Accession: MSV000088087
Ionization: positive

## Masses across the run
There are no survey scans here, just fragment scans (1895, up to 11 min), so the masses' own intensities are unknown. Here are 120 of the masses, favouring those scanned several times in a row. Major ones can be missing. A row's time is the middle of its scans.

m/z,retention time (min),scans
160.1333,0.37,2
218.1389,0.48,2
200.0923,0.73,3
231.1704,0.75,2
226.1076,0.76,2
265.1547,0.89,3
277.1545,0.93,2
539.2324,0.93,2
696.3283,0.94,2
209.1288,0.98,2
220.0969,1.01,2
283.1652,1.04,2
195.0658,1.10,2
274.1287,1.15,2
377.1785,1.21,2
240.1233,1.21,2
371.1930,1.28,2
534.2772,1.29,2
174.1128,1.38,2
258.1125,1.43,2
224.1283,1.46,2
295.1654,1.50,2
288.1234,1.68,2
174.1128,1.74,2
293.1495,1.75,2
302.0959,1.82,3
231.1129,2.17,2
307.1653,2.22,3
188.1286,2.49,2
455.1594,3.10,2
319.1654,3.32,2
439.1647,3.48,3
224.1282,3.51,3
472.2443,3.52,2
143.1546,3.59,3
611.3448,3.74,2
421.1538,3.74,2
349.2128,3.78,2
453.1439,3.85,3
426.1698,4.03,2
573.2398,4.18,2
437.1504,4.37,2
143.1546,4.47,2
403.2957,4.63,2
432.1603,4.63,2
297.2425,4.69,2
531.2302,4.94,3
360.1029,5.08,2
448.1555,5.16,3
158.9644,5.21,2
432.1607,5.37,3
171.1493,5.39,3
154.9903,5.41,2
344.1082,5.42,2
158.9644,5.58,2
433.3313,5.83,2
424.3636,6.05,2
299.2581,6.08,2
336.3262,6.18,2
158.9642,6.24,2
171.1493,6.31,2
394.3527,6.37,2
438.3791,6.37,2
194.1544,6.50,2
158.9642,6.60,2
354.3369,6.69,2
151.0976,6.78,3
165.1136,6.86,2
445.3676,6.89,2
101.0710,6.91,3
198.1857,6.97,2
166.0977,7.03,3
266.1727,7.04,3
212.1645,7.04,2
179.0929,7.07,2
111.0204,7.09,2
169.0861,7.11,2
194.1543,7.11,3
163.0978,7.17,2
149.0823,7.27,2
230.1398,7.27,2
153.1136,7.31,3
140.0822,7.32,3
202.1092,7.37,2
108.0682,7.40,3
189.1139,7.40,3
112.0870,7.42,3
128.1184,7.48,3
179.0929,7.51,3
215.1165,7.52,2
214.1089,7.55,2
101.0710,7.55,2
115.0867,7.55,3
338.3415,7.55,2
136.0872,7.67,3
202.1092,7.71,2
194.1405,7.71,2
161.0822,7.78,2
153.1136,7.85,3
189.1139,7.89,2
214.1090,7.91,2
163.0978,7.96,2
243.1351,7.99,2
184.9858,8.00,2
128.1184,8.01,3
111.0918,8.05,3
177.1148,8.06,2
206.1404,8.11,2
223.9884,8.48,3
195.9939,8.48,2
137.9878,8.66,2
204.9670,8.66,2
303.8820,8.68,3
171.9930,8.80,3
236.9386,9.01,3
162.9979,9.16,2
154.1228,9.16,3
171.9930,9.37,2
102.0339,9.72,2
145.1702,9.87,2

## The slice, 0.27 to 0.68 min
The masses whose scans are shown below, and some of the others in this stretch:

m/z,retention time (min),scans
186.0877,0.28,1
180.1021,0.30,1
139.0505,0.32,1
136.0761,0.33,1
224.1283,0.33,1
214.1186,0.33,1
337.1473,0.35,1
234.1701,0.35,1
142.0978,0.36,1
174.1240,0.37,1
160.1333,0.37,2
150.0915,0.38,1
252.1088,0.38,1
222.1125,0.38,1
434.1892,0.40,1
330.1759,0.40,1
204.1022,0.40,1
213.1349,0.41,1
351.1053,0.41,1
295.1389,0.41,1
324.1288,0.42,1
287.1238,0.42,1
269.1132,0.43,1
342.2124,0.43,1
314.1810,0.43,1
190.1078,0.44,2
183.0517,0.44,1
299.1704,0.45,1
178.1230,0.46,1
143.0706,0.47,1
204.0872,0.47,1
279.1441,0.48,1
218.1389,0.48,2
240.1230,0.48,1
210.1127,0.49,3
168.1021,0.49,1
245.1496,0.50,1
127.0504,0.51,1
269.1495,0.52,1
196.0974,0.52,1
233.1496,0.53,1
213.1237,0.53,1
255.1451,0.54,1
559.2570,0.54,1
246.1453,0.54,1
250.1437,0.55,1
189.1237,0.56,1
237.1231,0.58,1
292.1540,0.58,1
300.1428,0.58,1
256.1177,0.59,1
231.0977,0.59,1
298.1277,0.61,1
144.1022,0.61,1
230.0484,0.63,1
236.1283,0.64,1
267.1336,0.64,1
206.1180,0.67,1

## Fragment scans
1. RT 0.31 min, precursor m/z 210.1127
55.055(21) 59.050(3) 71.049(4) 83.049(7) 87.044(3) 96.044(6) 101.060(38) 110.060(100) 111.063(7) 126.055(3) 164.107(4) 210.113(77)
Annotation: Composition C11H16NO3+; not identified further. Estimated probability 0.99.
Assigned peaks:
  55.055 C4H7+ (loss of C7H9NO3)
  83.049 C5H7O+ (loss of C6H9NO2)
  96.044 C5H6NO+ (loss of C6H10O2)
  101.060 C5H9O2+ (loss of C6H7NO)
  110.060 C6H8NO+ (loss of C5H8O2)
  210.113 precursor
Possible structures for C11H15NO3 [M+H]+ (probability):
  5-(4-methyl-2-oxo-1-pyridinyl)pentanoic acid, Cc1ccn(CCCCC(=O)O)c(=O)c1: 0.06
  5-(3-methyl-2-oxo-1-pyridinyl)pentanoic acid, Cc1cccn(CCCCC(=O)O)c1=O: 0.04
  other: 0.90

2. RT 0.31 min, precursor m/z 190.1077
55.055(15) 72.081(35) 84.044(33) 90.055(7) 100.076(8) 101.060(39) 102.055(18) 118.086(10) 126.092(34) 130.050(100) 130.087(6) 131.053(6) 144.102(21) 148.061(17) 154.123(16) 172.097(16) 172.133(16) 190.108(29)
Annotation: Composition C8H16NO4+; not identified further. Estimated probability 1.00.
Assigned peaks:
  55.055 C4H7+ (loss of C4H9NO4)
  72.081 C4H10N+ (loss of C4H6O4)
  84.044 C4H6NO+ (loss of C4H10O3)
  90.055 C3H8NO2+ (loss of C5H8O2)
  100.076 C5H10NO+ (loss of C3H6O3)
  101.060 C5H9O2+ (loss of C3H7NO2)
  102.055 C4H8NO2+ (loss of C4H8O2)
  118.086 C5H12NO2+ (loss of C3H4O2)
  126.092 C7H12NO+ (loss of CH2O2 + H2O)
  130.050 C5H8NO3+ (loss of C3H8O)
  130.087 C6H12NO2+ (loss of C2H4O2)
  144.102 C7H14NO2+ (loss of CH2O2)
  148.061 C5H10NO4+ (loss of C3H6)
  172.097 C8H14NO3+ (loss of H2O)
  190.108 precursor

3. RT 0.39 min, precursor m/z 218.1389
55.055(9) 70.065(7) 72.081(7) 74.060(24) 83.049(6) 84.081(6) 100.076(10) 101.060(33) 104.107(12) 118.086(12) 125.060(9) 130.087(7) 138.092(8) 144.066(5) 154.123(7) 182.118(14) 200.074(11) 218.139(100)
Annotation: Composition C10H20NO4+; not identified further. Estimated probability 1.00.
Assigned peaks:
  55.055 C4H7+ (loss of C6H13NO4)
  70.065 C4H8N+ (loss of C6H12O4)
  72.081 C4H10N+ (loss of C6H10O4)
  74.060 C3H8NO+ (loss of C7H12O3)
  83.049 C5H7O+ (loss of C5H13NO3)
  84.081 C5H10N+ (loss of C5H10O4)
  100.076 C5H10NO+ (loss of C5H10O3)
  101.060 C5H9O2+ (loss of C5H11NO2)
  104.107 C5H14NO+ (loss of C5H6O3)
  118.086 C5H12NO2+ (loss of C5H8O2)
  125.060 C7H9O2+
  130.087 C6H12NO2+ (loss of C4H8O2)
  138.092 C8H12NO+
  144.066 C6H10NO3+ (loss of C4H10O)
  154.123 C9H16NO+ (loss of CH2O2 + H2O)
  182.118 C10H16NO2+ (loss of 2 H2O)
  218.139 precursor

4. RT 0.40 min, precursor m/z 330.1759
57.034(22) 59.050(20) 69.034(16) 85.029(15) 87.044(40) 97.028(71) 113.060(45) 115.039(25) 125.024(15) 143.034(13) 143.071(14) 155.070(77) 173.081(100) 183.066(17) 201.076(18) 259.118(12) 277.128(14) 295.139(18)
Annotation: Likely formula C12H24O9 ([M+NH4]+, ion C12H28NO9+). Estimated probability 0.93.
Assigned peaks:
  57.034 C3H5O+
  59.050 C3H7O+
  69.034 C4H5O+
  85.029 C4H5O2+
  87.044 C4H7O2+
  97.028 C5H5O2+
  113.060 C6H9O2+
  115.039 C5H7O3+
  125.024 C6H5O3+
  143.034 C6H7O4+
  143.071 C7H11O3+
  155.070 C8H11O3+
  173.081 C8H13O4+
  183.066 C9H11O4+
  201.076 C9H13O5+
  259.118 C12H19O6+
  277.128 C12H21O7+ (loss of 2 H2O + NH3)
  295.139 C12H23O8+ (loss of H2O + NH3)

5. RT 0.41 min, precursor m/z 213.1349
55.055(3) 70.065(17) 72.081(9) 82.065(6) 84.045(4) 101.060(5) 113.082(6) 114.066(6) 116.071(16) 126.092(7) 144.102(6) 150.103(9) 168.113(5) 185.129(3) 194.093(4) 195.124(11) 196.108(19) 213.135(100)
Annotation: Likely formula C9H16N4O2 ([M+H]+, ion C9H17N4O2+). Estimated probability 0.83.
Assigned peaks:
  55.055 C4H7+ (loss of C5H10N4O2)
  70.065 C4H8N+ (loss of C5H9N3O2)
  72.081 C4H10N+ (loss of C5H7N3O2)
  82.065 C5H8N+ (loss of C4H9N3O2)
  84.045 C4H6NO+ (loss of C5H11N3O)
  101.060 C5H9O2+ (loss of C4H8N4)
  113.082 C4H9N4+ (loss of C5H8O2)
  114.066 C4H8N3O+ (loss of C5H9NO)
  116.071 C5H10NO2+ (loss of C4H7N3)
  126.092 C7H12NO+ (loss of C2H5N3O)
  144.102 C7H14NO2+ (loss of C2H3N3)
  150.103 C8H12N3+ (loss of CH5NO2)
  168.113 C8H14N3O+ (loss of CH3NO)
  195.124 C9H15N4O+ (loss of H2O)
  196.108 C9H14N3O2+ (loss of NH3)
  213.135 precursor

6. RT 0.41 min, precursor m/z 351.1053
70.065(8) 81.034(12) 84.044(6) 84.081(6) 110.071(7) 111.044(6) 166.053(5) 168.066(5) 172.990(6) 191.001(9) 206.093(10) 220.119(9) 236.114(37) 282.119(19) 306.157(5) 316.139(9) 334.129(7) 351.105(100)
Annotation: Appears at about the same time as scan 4, and together they fit one molecule, C12H24O9, as [M+NH4]+ there and [M+K]+ here. Going by this scan only: By mass alone: 168.066 C8H10NO3+, 111.044 C6H7O2+, 110.071 C5H8N3+, 84.081 C5H10N+, 84.044 C4H6NO+, 81.034 C5H5O+, 70.065 C4H8N+.

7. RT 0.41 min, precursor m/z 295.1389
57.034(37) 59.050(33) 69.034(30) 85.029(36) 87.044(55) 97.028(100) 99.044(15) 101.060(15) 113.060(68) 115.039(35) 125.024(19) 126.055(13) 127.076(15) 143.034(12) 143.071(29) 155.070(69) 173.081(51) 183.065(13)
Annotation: Elutes with scan 4, and the two masses fit one molecule, C12H24O9, as [M+NH4]+ there and [M+H-H2O]+ here. The ion is then C12H23O8+.
Assigned peaks:
  57.034 C3H5O+
  59.050 C3H7O+
  69.034 C4H5O+
  85.029 C4H5O2+
  87.044 C4H7O2+
  97.028 C5H5O2+
  99.044 C5H7O2+ (loss of C7H16O6)
  101.060 C5H9O2+ (loss of C7H14O6)
  113.060 C6H9O2+ (loss of C6H14O6)
  115.039 C5H7O3+ (loss of C7H16O5)
  125.024 C6H5O3+
  127.076 C7H11O2+ (loss of C5H12O6)
  143.034 C6H7O4+
  143.071 C7H11O3+ (loss of C5H12O5)
  155.070 C8H11O3+
  173.081 C8H13O4+ (loss of C4H10O4)
  183.065 C9H11O4+

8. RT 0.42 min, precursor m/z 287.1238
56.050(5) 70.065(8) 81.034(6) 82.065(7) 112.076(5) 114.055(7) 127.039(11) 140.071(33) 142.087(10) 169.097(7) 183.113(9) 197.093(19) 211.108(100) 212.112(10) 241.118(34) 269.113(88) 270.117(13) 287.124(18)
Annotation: Likely formula C12H18N2O6 ([M+H]+, ion C12H19N2O6+). Estimated probability 0.81.
Assigned peaks:
  56.050 C3H6N+
  70.065 C4H8N+
  81.034 C5H5O+
  82.065 C5H8N+
  112.076 C6H10NO+ (loss of C6H9NO5)
  114.055 C5H8NO2+ (loss of C7H11NO4)
  127.039 C6H7O3+ (loss of C6H12N2O3)
  140.071 C7H10NO2+ (loss of C5H9NO4)
  142.087 C7H12NO2+ (loss of C5H7NO4)
  169.097 C8H13N2O2+ (loss of C4H6O4)
  183.113 C9H15N2O2+ (loss of C3H4O4)
  197.093 C9H13N2O3+ (loss of C3H6O3)
  211.108 C10H15N2O3+ (loss of C2H4O3)
  241.118 C11H17N2O4+ (loss of CH2O2)
  269.113 C12H17N2O5+ (loss of H2O)
  287.124 precursor

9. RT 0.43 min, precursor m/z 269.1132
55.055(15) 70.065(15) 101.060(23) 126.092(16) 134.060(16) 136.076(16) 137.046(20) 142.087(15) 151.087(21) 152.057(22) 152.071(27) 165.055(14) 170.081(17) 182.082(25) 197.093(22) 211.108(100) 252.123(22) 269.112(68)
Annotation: Composition C12H17N2O5+; not identified further. Estimated probability 1.00. Likely class: Carboxylic acids and derivatives.
Assigned peaks:
  55.055 C4H7+
  70.065 C4H8N+ (loss of C8H9NO5)
  101.060 C5H9O2+ (loss of C7H8N2O3)
  126.092 C7H12NO+ (loss of C5H5NO4)
  134.060 C8H8NO+ (loss of C4H9NO4)
  136.076 C8H10NO+ (loss of C4H7NO4)
  142.087 C7H12NO2+ (loss of C5H5NO3)
  151.087 C8H11N2O+ (loss of C4H6O4)
  152.071 C8H10NO2+ (loss of C4H7NO3)
  165.055 C9H9O3+ (loss of C3H8N2O2)
  170.081 C8H12NO3+ (loss of C4H5NO2)
  182.082 C9H12NO3+ (loss of C3H5NO2)
  197.093 C9H13N2O3+ (loss of C3H4O2)
  211.108 C10H15N2O3+ (loss of C2H2O2)
  269.112 precursor

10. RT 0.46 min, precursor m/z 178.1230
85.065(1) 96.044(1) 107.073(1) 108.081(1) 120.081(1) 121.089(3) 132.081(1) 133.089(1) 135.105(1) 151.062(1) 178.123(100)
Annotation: Composition C11H16NO+; not identified further. Estimated probability 0.98.
Assigned peaks:
  85.065 C5H9O+ (loss of C6H7N)
  96.044 C5H6NO+ (loss of C6H10)
  107.073 C7H9N+•
  108.081 C7H10N+ (loss of C4H6O)
  120.081 C8H10N+ (loss of C3H6O)
  121.089 C8H11N+•
  132.081 C9H10N+ (loss of C2H6O)
  135.105 C9H13N+•
  178.123 precursor

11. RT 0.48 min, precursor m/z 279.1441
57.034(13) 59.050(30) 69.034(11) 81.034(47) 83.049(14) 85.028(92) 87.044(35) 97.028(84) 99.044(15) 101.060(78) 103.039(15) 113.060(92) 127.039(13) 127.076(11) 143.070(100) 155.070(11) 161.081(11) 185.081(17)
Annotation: Ion formula probably C12H23O7+. Another ion of the same compound would help confirm this. Estimated probability 0.62.
Assigned peaks:
  57.034 C3H5O+
  59.050 C3H7O+
  69.034 C4H5O+
  81.034 C5H5O+
  83.049 C5H7O+ (loss of C7H16O6)
  85.028 C4H5O2+ (loss of C8H18O5)
  87.044 C4H7O2+ (loss of C8H16O5)
  97.028 C5H5O2+
  99.044 C5H7O2+ (loss of C7H16O5)
  101.060 C5H9O2+ (loss of C7H14O5)
  103.039 C4H7O3+ (loss of C8H16O4)
  113.060 C6H9O2+ (loss of C6H14O5)
  127.039 C6H7O3+
  127.076 C7H11O2+ (loss of C5H12O5)
  143.070 C7H11O3+ (loss of C5H12O4)
  161.081 C7H13O4+ (loss of C5H10O3)
  185.081 C9H13O4+

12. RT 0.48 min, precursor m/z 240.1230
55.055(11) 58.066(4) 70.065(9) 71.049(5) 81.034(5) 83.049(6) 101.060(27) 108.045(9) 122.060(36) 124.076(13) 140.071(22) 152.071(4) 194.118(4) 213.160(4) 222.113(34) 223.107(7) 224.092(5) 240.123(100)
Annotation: Composition C12H18NO4+; not identified further. Estimated probability 0.99.
Assigned peaks:
  55.055 C4H7+ (loss of C8H11NO4)
  58.066 C3H8N+ (loss of C9H10O4)
  70.065 C4H8N+ (loss of C8H10O4)
  71.049 C4H7O+ (loss of C8H11NO3)
  81.034 C5H5O+ (loss of C7H13NO3)
  83.049 C5H7O+ (loss of C7H11NO3)
  101.060 C5H9O2+ (loss of C7H9NO2)
  108.045 C6H6NO+ (loss of C6H12O3)
  122.060 C7H8NO+ (loss of C5H10O3)
  124.076 C7H10NO+ (loss of C5H8O3)
  140.071 C7H10NO2+ (loss of C5H8O2)
  152.071 C8H10NO2+ (loss of C4H8O2)
  194.118 C11H16NO2+ (loss of CH2O2)
  222.113 C12H16NO3+ (loss of H2O)
  224.092 C11H14NO4+ (loss of CH4)
  240.123 precursor

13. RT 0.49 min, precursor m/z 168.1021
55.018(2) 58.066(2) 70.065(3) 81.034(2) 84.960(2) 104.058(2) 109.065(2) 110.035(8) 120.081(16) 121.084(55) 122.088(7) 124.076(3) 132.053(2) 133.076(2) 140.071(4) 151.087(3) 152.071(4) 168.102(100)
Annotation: Ion formula probably C9H14NO2+. A better scan would help confirm this.

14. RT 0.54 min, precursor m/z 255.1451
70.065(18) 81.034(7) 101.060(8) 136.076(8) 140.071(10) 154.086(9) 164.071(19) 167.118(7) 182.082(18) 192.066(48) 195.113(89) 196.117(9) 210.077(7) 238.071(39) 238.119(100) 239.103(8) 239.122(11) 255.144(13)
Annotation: Composition C11H19N4O3+; not identified further. Estimated probability 0.96.
Assigned peaks:
  70.065 C4H8N+ (loss of C7H11N3O3)
  81.034 C5H5O+ (loss of C6H14N4O2)
  101.060 C5H9O2+ (loss of C6H10N4O)
  136.076 C8H10NO+ (loss of C3H9N3O2)
  140.071 C7H10NO2+ (loss of C4H9N3O)
  154.086 C8H12NO2+ (loss of C3H7N3O)
  164.071 C9H10NO2+ (loss of C2H9N3O)
  167.118 C9H15N2O+ (loss of C2H4N2O2)
  182.082 C9H12NO3+ (loss of C2H7N3)
  195.113 C10H15N2O2+ (loss of CH4N2O)
  238.119 C11H16N3O3+ (loss of NH3)
  255.144 precursor

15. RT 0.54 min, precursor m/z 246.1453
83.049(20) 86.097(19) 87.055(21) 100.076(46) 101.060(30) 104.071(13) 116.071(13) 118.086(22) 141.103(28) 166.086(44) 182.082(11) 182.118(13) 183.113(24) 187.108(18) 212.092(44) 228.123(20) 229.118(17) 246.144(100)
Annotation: Likely formula C10H19N3O4 ([M+H]+, ion C10H20N3O4+). Estimated probability 0.96. Likely class: Carboxylic acids and derivatives.
Assigned peaks:
  83.049 C5H7O+ (loss of C5H13N3O3)
  86.097 C5H12N+ (loss of C5H8N2O4)
  87.055 C3H7N2O+ (loss of C7H13NO3)
  100.076 C5H10NO+ (loss of C5H10N2O3)
  101.060 C5H9O2+ (loss of C5H11N3O2)
  104.071 C4H10NO2+ (loss of C6H10N2O2)
  116.071 C5H10NO2+ (loss of C5H10N2O2)
  118.086 C5H12NO2+ (loss of C5H8N2O2)
  141.103 C7H13N2O+ (loss of C3H7NO3)
  166.086 C9H12NO2+
  182.082 C9H12NO3+
  183.113 C9H15N2O2+ (loss of CH5NO2)
  187.108 C8H15N2O3+ (loss of C2H5NO)
  229.118 C10H17N2O4+ (loss of NH3)
  246.144 precursor
Possible structures for C10H19N3O4 [M+H]+ (probability):
  Asparaginyl-Isoleucine, CCC(C)C(NC(=O)C(N)CC(N)=O)C(=O)O: 0.06
  Asn-Leu, CC(C)CC(NC(=O)C(N)CC(N)=O)C(=O)O: 0.05
  other: 0.89

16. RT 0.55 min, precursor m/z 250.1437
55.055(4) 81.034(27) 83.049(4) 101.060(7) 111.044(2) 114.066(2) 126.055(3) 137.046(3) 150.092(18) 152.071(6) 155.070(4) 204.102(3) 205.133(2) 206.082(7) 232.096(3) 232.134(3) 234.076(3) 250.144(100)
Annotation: Composition C14H20NO3+; not identified further. Estimated probability 0.96.
Assigned peaks:
  55.055 C4H7+ (loss of C10H13NO3)
  81.034 C5H5O+ (loss of C9H15NO2)
  83.049 C5H7O+ (loss of C9H13NO2)
  101.060 C5H9O2+ (loss of C9H11NO)
  111.044 C6H7O2+ (loss of C8H13NO)
  126.055 C6H8NO2+ (loss of C8H12O)
  150.092 C9H12NO+ (loss of C5H8O2)
  152.071 C8H10NO2+ (loss of C6H10O)
  155.070 C8H11O3+ (loss of C6H9N)
  204.102 C12H14NO2+ (loss of C2H6O)
  206.082 C11H12NO3+ (loss of C3H8)
  232.134 C14H18NO2+ (loss of H2O)
  250.144 precursor

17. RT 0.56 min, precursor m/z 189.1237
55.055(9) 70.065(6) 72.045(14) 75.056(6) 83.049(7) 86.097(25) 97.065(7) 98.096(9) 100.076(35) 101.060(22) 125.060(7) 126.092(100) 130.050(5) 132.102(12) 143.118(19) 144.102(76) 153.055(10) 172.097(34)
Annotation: Likely formula C8H16N2O3 ([M+H]+, ion C8H17N2O3+). Estimated probability 0.94. Likely class: Carboxylic acids and derivatives.
Assigned peaks:
  55.055 C4H7+ (loss of C4H10N2O3)
  70.065 C4H8N+ (loss of C4H9NO3)
  72.045 C3H6NO+ (loss of C5H11NO2)
  75.056 C2H7N2O+ (loss of C6H10O2)
  83.049 C5H7O+ (loss of C3H10N2O2)
  86.097 C5H12N+ (loss of C3H5NO3)
  97.065 C6H9O+ (loss of C2H8N2O2)
  98.096 C6H12N+ (loss of C2H5NO3)
  100.076 C5H10NO+ (loss of C3H7NO2)
  101.060 C5H9O2+ (loss of C3H8N2O)
  125.060 C7H9O2+
  126.092 C7H12NO+ (loss of CH5NO2)
  130.050 C5H8NO3+ (loss of C3H9N)
  132.102 C6H14NO2+ (loss of C2H3NO)
  143.118 C7H15N2O+ (loss of CH2O2)
  144.102 C7H14NO2+ (loss of CH3NO)
  172.097 C8H14NO3+ (loss of NH3)
Possible structures for C8H16N2O3 [M+H]+ (probability):
  Gly-Ile, CCC(C)C(NC(=O)CN)C(=O)O: 0.21
  Gly-Leu, CC(C)CC(NC(=O)CN)C(=O)O: 0.04
  other: 0.75

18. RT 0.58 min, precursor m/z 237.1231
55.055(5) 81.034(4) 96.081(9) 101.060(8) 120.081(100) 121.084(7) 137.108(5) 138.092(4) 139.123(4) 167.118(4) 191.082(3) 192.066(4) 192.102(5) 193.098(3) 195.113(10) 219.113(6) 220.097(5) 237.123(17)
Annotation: Likely formula C12H16N2O3 ([M+H]+, ion C12H17N2O3+). Estimated probability 0.93.
Assigned peaks:
  55.055 C4H7+ (loss of C8H10N2O3)
  96.081 C6H10N+ (loss of C6H7NO3)
  101.060 C5H9O2+ (loss of C7H8N2O)
  120.081 C8H10N+ (loss of C4H7NO3)
  137.108 C8H13N2+ (loss of C4H4O3)
  167.118 C9H15N2O+ (loss of C3H2O2)
  192.102 C11H14NO2+ (loss of CH3NO)
  195.113 C10H15N2O2+ (loss of C2H2O)
  219.113 C12H15N2O2+ (loss of H2O)
  220.097 C12H14NO3+ (loss of NH3)
  237.123 precursor

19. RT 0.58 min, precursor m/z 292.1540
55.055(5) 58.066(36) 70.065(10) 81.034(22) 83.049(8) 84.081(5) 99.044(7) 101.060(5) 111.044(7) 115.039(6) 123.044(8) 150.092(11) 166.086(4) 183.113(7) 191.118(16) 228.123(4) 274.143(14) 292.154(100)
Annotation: Ion formula probably C16H22NO4+. Estimated probability 0.86.
Assigned peaks:
  55.055 C4H7+
  58.066 C3H8N+
  70.065 C4H8N+
  81.034 C5H5O+
  83.049 C5H7O+
  84.081 C5H10N+
  99.044 C5H7O2+ (loss of C11H15NO2)
  101.060 C5H9O2+ (loss of C11H13NO2)
  111.044 C6H7O2+ (loss of C10H15NO2)
  115.039 C5H7O3+ (loss of C11H15NO)
  123.044 C7H7O2+ (loss of C9H15NO2)
  150.092 C9H12NO+ (loss of C7H10O3)
  166.086 C9H12NO2+ (loss of C7H10O2)
  228.123 C11H18NO4+ (loss of C5H4)
  274.143 C16H20NO3+ (loss of H2O)
  292.154 precursor

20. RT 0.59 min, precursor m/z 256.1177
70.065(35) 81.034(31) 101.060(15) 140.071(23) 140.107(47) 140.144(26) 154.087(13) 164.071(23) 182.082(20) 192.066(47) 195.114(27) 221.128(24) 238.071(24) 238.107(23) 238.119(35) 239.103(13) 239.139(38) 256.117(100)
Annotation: Ion formula probably C12H18NO5+. Estimated probability 0.59.
Assigned peaks:
  70.065 C4H8N+ (loss of C8H10O5)
  81.034 C5H5O+ (loss of C7H13NO4)
  101.060 C5H9O2+ (loss of C7H9NO3)
  140.071 C7H10NO2+ (loss of C5H8O3)
  140.107 C8H14NO+ (loss of C4H4O4)
  140.144 C9H18N+ (loss of C3O5)
  154.087 C8H12NO2+ (loss of C4H6O3)
  164.071 C9H10NO2+ (loss of C3H8O3)
  182.082 C9H12NO3+ (loss of C3H6O2)
  192.066 C10H10NO3+
  238.107 C12H16NO4+ (loss of H2O)
  256.117 precursor

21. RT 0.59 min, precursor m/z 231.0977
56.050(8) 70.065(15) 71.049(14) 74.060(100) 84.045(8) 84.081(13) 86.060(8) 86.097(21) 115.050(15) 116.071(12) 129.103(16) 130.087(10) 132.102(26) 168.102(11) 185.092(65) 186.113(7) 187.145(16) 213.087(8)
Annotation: Likely formula C9H14N2O5 ([M+H]+, ion C9H15N2O5+). Estimated probability 0.85.
Assigned peaks:
  56.050 C3H6N+ (loss of C6H9NO5)
  70.065 C4H8N+ (loss of C5H7NO5)
  71.049 C4H7O+ (loss of C5H8N2O4)
  74.060 C3H8NO+ (loss of C6H7NO4)
  84.045 C4H6NO+ (loss of C5H9NO4)
  84.081 C5H10N+ (loss of C4H5NO5)
  86.060 C4H8NO+ (loss of C5H7NO4)
  86.097 C5H12N+ (loss of C4H3NO5)
  115.050 C4H7N2O2+ (loss of C5H8O3)
  116.071 C5H10NO2+ (loss of C4H5NO3)
  129.103 C6H13N2O+ (loss of C3H2O4)
  130.087 C6H12NO2+ (loss of C3H3NO3)
  132.102 C6H14NO2+ (loss of C3HNO3)
  185.092 C8H13N2O3+ (loss of CH2O2)
  213.087 C9H13N2O4+ (loss of H2O)

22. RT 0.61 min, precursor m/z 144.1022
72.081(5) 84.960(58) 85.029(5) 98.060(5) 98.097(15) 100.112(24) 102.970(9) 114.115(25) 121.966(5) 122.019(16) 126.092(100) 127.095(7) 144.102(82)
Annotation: Composition C7H14NO2+; not identified further. Estimated probability 0.97.
Assigned peaks:
  72.081 C4H10N+ (loss of C3H4O2)
  85.029 C4H5O2+ (loss of C3H9N)
  98.060 C5H8NO+ (loss of C2H6O)
  98.097 C6H12N+ (loss of CH2O2)
  100.112 C6H14N+ (loss of CO2)
  126.092 C7H12NO+ (loss of H2O)
  144.102 precursor

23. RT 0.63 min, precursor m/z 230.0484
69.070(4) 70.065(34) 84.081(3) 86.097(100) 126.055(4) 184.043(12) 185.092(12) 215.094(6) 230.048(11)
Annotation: Composition C9H12NO4S+; not identified further. A better scan would help confirm this.

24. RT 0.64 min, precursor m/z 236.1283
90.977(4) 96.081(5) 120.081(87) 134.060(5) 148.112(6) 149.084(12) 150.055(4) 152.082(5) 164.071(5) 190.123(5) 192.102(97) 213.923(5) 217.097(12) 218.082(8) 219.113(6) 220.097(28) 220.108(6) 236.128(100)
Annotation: Likely formula C13H17NO3 ([M+H]+, ion C13H18NO3+). Estimated probability 0.94.
Assigned peaks:
  96.081 C6H10N+ (loss of C7H8O3)
  120.081 C8H10N+ (loss of C5H8O3)
  134.060 C8H8NO+ (loss of C5H10O2)
  148.112 C10H14N+ (loss of C3H4O3)
  149.084 C9H11NO+•
  150.055 C8H8NO2+ (loss of C5H10O)
  164.071 C9H10NO2+ (loss of C4H8O)
  190.123 C12H16NO+ (loss of CH2O2)
  192.102 C11H14NO2+ (loss of C2H4O)
  220.097 C12H14NO3+ (loss of CH4)
  236.128 precursor

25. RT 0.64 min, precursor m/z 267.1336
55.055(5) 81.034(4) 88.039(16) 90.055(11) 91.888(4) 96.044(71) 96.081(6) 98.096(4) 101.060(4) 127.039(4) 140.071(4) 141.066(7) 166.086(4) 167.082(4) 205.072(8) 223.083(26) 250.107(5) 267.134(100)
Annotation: Composition C13H19N2O4+; not identified further. Estimated probability 0.94. Likely class: Carboxylic acids and derivatives.
Assigned peaks:
  55.055 C4H7+
  81.034 C5H5O+ (loss of C8H14N2O3)
  88.039 C3H6NO2+ (loss of C10H13NO2)
  90.055 C3H8NO2+ (loss of C10H11NO2)
  96.044 C5H6NO+ (loss of C8H13NO3)
  96.081 C6H10N+ (loss of C7H9NO4)
  98.096 C6H12N+ (loss of C7H7NO4)
  101.060 C5H9O2+ (loss of C8H10N2O2)
  127.039 C6H7O3+ (loss of C7H12N2O)
  140.071 C7H10NO2+ (loss of C6H9NO2)
  141.066 C6H9N2O2+ (loss of C7H10O2)
  166.086 C9H12NO2+ (loss of C4H7NO2)
  167.082 C8H11N2O2+ (loss of C5H8O2)
  250.107 C13H16NO4+ (loss of NH3)
  267.134 precursor

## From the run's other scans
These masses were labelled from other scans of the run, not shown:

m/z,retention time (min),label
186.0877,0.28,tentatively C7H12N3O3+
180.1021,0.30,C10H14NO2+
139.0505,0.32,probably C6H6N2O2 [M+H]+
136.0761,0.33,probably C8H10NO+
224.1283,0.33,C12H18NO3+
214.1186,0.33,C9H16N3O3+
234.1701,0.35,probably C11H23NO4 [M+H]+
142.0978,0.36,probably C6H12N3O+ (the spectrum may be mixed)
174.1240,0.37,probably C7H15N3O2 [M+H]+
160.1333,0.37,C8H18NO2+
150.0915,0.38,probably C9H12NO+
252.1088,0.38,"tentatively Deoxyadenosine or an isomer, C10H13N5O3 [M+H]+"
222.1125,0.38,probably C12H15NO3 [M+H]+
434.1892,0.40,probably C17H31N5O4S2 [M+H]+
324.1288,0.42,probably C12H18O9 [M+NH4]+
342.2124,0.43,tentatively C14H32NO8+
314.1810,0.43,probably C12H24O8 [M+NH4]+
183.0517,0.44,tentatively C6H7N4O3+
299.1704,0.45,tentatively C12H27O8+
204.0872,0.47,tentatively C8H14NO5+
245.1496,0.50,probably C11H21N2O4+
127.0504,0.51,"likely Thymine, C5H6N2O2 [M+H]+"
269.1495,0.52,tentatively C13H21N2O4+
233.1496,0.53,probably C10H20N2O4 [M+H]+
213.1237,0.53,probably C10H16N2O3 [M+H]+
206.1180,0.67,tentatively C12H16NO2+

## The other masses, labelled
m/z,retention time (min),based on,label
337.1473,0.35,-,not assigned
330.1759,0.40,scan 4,probably C12H24O9 [M+NH4]+
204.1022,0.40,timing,probably [M+H-H2O]+ of the molecule that gives 222.1125 (C12H15NO3)
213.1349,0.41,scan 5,probably C9H16N4O2 [M+H]+
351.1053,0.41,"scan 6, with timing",probably [M+K]+ of the molecule that gives 330.1759 (C12H24O9)
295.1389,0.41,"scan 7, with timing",probably [M+H-H2O]+ of the molecule that gives 330.1759 (C12H24O9)
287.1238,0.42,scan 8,probably C12H18N2O6 [M+H]+
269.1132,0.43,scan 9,C12H17N2O5+
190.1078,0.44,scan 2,C8H16NO4+
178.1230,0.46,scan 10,C11H16NO+
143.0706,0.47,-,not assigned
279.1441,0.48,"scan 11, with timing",probably [M+H-H2O]+ of the molecule that gives 314.1810 (C12H24O8)
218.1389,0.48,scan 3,C10H20NO4+
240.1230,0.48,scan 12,C12H18NO4+
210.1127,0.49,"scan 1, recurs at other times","C11H16NO3+ (perhaps background, or a peak's tail)"
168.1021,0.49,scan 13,tentatively C9H14NO2+
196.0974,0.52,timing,probably [M+H-NH3]+ of the molecule that gives 213.1237 (C10H16N2O3)
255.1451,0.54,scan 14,C11H19N4O3+
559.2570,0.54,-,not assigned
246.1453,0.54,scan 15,probably C10H19N3O4 [M+H]+
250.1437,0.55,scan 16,C14H20NO3+
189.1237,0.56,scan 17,probably C8H16N2O3 [M+H]+
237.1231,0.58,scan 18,probably C12H16N2O3 [M+H]+
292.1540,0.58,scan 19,tentatively C16H22NO4+
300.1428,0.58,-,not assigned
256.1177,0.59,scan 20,tentatively C12H18NO5+
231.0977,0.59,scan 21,probably C9H14N2O5 [M+H]+
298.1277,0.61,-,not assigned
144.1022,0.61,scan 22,C7H14NO2+
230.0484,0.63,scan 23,probably C9H12NO4S+
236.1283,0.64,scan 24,probably C13H17NO3 [M+H]+
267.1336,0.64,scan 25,C13H19N2O4+

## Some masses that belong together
- At 0.38 min, 2 masses probably come from one molecule, C12H15NO3: 222.1125 [M+H]+ and 204.1022 [M+H-H2O]+.
- At 0.40 min, 3 masses probably come from one molecule, C12H24O9: 330.1759 [M+NH4]+, 351.1053 [M+K]+ and 295.1389 [M+H-H2O]+.
- At 0.43 min, 2 masses probably come from one molecule, C12H24O8: 314.1810 [M+NH4]+ and 279.1441 [M+H-H2O]+.
- At 0.53 min, 2 masses probably come from one molecule, C10H16N2O3: 213.1237 [M+H]+ and 196.0974 [M+H-NH3]+.